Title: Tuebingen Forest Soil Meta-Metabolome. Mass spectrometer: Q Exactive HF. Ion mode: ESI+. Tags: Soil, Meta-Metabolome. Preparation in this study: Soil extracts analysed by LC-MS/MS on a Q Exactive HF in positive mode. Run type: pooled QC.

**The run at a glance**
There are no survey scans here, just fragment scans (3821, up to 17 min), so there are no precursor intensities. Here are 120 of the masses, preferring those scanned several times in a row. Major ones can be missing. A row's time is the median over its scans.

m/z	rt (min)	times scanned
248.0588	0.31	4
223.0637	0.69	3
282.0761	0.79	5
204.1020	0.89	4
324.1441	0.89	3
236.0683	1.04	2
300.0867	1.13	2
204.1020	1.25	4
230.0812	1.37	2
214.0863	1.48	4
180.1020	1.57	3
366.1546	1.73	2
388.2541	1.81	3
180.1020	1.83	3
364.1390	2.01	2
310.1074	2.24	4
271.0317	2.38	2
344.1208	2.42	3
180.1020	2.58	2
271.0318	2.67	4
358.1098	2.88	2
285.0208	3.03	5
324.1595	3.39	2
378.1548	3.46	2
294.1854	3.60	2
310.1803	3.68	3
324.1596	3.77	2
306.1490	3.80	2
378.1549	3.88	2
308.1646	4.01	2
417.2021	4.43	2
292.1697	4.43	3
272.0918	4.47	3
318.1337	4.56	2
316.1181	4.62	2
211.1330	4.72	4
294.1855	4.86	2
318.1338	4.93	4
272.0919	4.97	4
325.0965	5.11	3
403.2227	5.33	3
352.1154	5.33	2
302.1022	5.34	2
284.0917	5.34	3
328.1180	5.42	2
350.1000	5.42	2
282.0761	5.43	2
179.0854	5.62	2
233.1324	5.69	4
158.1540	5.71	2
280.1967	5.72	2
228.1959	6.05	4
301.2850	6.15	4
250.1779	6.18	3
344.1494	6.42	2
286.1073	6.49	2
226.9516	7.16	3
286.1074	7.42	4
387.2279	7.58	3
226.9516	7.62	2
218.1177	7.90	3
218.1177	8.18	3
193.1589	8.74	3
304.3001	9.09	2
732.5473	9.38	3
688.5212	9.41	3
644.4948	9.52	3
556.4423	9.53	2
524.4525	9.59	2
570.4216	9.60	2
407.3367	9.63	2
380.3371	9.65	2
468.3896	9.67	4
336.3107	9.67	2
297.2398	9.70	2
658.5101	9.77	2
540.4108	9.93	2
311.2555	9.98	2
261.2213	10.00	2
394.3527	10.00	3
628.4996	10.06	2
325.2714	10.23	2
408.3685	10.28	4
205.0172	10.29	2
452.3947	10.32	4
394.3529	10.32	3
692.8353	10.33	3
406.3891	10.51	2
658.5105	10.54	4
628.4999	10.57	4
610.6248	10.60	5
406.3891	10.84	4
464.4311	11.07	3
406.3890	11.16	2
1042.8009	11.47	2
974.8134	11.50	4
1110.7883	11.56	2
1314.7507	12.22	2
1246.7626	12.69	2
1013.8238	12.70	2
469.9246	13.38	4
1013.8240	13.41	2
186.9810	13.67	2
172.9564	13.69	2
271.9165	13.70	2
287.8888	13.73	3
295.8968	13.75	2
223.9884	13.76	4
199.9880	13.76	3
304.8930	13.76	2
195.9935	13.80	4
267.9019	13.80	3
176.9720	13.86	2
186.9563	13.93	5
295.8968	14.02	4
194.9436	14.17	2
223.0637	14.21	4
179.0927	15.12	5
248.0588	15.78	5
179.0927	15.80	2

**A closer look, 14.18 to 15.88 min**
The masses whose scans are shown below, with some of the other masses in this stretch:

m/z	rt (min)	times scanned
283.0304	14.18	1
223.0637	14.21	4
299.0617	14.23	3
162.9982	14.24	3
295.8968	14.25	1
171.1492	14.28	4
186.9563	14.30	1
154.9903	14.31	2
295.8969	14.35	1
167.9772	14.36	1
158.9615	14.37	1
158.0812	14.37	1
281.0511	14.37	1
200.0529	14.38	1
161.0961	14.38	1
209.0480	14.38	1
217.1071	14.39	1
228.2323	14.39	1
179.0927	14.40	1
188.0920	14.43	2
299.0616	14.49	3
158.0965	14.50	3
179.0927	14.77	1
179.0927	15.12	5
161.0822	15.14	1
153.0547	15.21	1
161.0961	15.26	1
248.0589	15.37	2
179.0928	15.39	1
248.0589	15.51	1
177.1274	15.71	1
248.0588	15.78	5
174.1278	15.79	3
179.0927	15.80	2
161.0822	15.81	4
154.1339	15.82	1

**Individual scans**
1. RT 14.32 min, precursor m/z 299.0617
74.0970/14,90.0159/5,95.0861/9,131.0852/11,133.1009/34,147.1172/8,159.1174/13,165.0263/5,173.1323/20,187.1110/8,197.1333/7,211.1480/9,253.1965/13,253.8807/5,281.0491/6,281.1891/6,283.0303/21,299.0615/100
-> Fragments with one fitting formula: 95.0861 C7H11+, 74.0970 C4H12N+.

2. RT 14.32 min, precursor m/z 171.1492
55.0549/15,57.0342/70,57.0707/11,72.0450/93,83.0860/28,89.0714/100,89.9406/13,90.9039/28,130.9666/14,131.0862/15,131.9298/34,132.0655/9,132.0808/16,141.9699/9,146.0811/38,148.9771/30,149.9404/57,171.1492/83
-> Likely formula C9H18N2O ([M+H]+, ion C9H19N2O+).
Peak formulas, by exact mass: 171.1492 = precursor; 89.0714 = C3H9N2O+ (C6H10 lost); 83.0860 = C6H11+ (C3H8N2O lost); 72.0450 = C3H6NO+ (C6H13N lost); 57.0707 = C4H9+ (C5H10N2O lost); 57.0342 = C3H5O+ (C6H14N2 lost); 55.0549 = C4H7+ (C5H12N2O lost)

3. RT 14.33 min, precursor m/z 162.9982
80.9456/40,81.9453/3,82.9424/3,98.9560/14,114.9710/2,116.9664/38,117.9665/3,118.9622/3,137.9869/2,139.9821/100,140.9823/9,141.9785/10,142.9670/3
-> Reads as inorganic or metal-containing ion.

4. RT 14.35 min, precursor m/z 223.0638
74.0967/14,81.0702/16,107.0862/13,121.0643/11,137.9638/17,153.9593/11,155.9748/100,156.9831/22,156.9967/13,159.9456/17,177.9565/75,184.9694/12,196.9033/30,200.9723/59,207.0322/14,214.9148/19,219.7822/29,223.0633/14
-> Fragments with one fitting formula: 81.0702 C6H9+.

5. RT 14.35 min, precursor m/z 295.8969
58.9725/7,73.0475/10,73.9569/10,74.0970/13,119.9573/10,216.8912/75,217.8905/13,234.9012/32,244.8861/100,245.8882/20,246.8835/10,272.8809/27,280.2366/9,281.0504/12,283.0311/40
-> Reads as inorganic or metal-containing ion.

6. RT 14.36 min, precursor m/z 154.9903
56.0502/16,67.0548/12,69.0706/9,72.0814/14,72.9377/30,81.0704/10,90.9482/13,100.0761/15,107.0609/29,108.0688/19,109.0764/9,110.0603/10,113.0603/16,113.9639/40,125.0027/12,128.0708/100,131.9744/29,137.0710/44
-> Likely iron adduct ion: FeC4H7N2O+. A better scan would help confirm this.

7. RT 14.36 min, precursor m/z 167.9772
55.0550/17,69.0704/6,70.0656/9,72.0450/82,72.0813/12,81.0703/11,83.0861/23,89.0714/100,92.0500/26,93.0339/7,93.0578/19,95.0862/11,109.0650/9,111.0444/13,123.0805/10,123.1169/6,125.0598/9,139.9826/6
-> No annotation.

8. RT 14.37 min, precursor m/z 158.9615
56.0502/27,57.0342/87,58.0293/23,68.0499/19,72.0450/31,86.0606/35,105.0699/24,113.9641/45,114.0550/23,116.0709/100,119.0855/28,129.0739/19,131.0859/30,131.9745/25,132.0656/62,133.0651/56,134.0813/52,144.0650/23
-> Reads as salt cluster ion. A better scan would help confirm this.

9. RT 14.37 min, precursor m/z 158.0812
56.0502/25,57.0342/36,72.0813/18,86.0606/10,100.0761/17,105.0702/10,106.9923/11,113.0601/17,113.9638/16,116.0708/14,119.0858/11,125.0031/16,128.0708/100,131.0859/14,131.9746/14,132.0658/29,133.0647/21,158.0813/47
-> The ion is C7H12NO3+.
Peak formulas, by exact mass: 158.0813 = precursor; 132.0658 = C5H10NO3+ (C2H2 lost); 128.0708 = C6H10NO2+ (CH2O lost); 116.0708 = C5H10NO2+ (C2H2O lost); 113.0601 = C6H9O2+ (CH3NO lost); 100.0761 = C5H10NO+ (C2H2O2 lost); 86.0606 = C4H8NO+ (C3H4O2 lost); 72.0813 = C4H10N+ (C3H2O3 lost); 57.0342 = C3H5O+ (C4H7NO2 lost); 56.0502 = C3H6N+ (C4H6O3 lost)

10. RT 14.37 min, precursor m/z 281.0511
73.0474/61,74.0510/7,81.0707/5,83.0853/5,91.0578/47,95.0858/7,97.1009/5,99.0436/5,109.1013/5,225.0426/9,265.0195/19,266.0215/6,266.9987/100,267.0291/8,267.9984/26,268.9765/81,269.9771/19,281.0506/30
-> Likely magnesium adduct ion: MgC8H16NO6Cl+.

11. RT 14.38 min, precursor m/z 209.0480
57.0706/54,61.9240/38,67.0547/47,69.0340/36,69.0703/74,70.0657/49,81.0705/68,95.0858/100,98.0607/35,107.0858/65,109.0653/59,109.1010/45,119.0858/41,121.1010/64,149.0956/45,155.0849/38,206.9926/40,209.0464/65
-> Reads as siloxane background ion. A better scan would help confirm this.

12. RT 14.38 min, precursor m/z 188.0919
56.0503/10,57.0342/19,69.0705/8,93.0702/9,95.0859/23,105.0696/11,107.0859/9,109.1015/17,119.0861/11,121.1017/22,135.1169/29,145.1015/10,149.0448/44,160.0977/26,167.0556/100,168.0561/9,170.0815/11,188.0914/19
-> Tentative composition C8H14NO4+. A better scan would help confirm this. Much of the strong signal is not assigned to this ion.

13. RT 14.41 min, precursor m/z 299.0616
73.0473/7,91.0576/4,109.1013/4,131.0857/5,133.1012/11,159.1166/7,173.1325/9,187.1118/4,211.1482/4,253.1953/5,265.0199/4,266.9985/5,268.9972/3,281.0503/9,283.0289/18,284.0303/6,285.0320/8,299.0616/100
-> Reads as metal adduct ion. A better scan would help confirm this.

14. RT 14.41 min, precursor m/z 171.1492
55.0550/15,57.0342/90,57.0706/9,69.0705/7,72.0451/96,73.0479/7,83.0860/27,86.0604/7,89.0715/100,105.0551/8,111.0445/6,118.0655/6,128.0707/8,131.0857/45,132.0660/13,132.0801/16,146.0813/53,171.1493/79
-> Likely formula C9H18N2O ([M+H]+, ion C9H19N2O+).
Peak formulas, by exact mass: 171.1493 = precursor; 89.0715 = C3H9N2O+ (C6H10 lost); 86.0604 = C4H8NO+ (C5H11N lost); 83.0860 = C6H11+ (C3H8N2O lost); 72.0451 = C3H6NO+ (C6H13N lost); 69.0705 = C5H9+ (C4H10N2O lost); 57.0706 = C4H9+ (C5H10N2O lost); 57.0342 = C3H5O+ (C6H14N2 lost); 55.0550 = C4H7+ (C5H12N2O lost)

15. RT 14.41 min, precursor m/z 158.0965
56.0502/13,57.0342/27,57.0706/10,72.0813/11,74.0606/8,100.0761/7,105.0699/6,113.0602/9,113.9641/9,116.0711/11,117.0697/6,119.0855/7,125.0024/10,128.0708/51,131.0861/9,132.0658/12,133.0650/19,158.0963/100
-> Precursor loses HCN to 131.0861. Fragments with one fitting formula: 131.0861 C10H11+, 117.0697 C9H9+, 105.0699 C8H9+.

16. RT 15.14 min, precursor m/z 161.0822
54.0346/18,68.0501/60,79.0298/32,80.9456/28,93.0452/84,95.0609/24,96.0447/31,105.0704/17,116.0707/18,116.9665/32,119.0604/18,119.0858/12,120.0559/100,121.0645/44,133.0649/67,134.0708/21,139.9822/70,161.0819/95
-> The ion is C8H9N4+.
Peak formulas, by exact mass: 161.0819 = precursor; 121.0645 = C6H7N3+•; 120.0559 = C6H6N3+ (C2H3N lost); 119.0604 = C7H7N2+ (CH2N2 lost); 95.0609 = C5H7N2+ (C3H2N2 lost); 93.0452 = C5H5N2+ (C3H4N2 lost); 79.0298 = C4H3N2+ (C4H6N2 lost); 68.0501 = C4H6N+ (C4H3N3 lost); 54.0346 = C3H4N+ (C5H5N3 lost)

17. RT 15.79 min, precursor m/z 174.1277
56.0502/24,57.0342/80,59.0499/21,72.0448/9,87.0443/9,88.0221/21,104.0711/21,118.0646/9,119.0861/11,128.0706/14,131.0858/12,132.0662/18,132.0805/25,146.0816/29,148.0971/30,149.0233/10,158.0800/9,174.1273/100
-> Tentative composition C12H16N+. Much of the strong signal is not assigned to this ion.

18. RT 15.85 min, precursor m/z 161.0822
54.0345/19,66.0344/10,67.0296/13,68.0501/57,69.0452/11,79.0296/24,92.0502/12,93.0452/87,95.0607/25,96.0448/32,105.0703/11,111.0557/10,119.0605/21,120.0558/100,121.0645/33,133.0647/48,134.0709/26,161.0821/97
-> The ion is C8H9N4+.
Peak formulas, by exact mass: 161.0821 = precursor; 134.0709 = C7H8N3+ (HCN lost); 121.0645 = C6H7N3+•; 120.0558 = C6H6N3+ (C2H3N lost); 119.0605 = C7H7N2+ (CH2N2 lost); 95.0607 = C5H7N2+ (C3H2N2 lost); 93.0452 = C5H5N2+ (C3H4N2 lost); 92.0502 = C6H6N+ (C2H3N3 lost); 79.0296 = C4H3N2+ (C4H6N2 lost); 69.0452 = C3H5N2+ (C5H4N2 lost); 68.0501 = C4H6N+ (C4H3N3 lost); 67.0296 = C3H3N2+ (C5H6N2 lost); 66.0344 = C4H4N+ (C4H5N3 lost); 54.0345 = C3H4N+ (C5H5N3 lost)

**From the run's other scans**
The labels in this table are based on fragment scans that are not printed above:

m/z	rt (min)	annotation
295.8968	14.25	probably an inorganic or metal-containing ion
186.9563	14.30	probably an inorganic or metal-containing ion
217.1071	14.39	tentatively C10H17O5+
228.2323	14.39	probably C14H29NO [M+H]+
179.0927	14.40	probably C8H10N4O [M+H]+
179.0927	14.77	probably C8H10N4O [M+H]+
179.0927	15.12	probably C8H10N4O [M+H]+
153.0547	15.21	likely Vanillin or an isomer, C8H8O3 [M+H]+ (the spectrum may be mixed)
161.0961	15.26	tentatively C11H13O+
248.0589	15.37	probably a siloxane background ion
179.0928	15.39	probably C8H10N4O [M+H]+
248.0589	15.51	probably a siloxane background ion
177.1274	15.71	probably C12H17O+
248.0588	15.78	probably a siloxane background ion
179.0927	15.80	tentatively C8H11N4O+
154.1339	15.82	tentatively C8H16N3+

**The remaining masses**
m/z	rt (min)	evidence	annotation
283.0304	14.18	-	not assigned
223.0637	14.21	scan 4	not assigned
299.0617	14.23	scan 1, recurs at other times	not assigned (perhaps background, or a peak's tail)
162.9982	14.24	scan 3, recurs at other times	probably an inorganic or metal-containing ion (perhaps background, or a peak's tail)
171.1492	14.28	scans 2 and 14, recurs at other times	probably C9H18N2O [M+H]+ (perhaps background, or a peak's tail)
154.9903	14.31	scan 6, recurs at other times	probably an iron adduct ion (perhaps background, or a peak's tail)
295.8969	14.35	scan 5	probably an inorganic or metal-containing ion
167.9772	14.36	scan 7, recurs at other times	not assigned (perhaps background, or a peak's tail)
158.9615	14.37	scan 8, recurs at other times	probably a salt cluster ion (perhaps background, or a peak's tail)
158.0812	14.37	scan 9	C7H12NO3+
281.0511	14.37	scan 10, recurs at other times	probably a magnesium adduct ion (perhaps background, or a peak's tail)
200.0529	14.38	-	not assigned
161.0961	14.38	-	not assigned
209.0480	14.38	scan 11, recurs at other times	probably a siloxane background ion (perhaps background, or a peak's tail)
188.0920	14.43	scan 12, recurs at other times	tentatively C8H14NO4+ (the spectrum may be mixed) (perhaps background, or a peak's tail)
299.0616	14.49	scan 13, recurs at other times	probably a metal adduct ion (perhaps background, or a peak's tail)
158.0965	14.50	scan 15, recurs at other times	not assigned (perhaps background, or a peak's tail)
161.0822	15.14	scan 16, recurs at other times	C8H9N4+ (perhaps background, or a peak's tail)
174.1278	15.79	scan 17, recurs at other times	tentatively C12H16N+ (the spectrum may be mixed) (perhaps background, or a peak's tail)
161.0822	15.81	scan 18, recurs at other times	C8H9N4+ (perhaps background, or a peak's tail)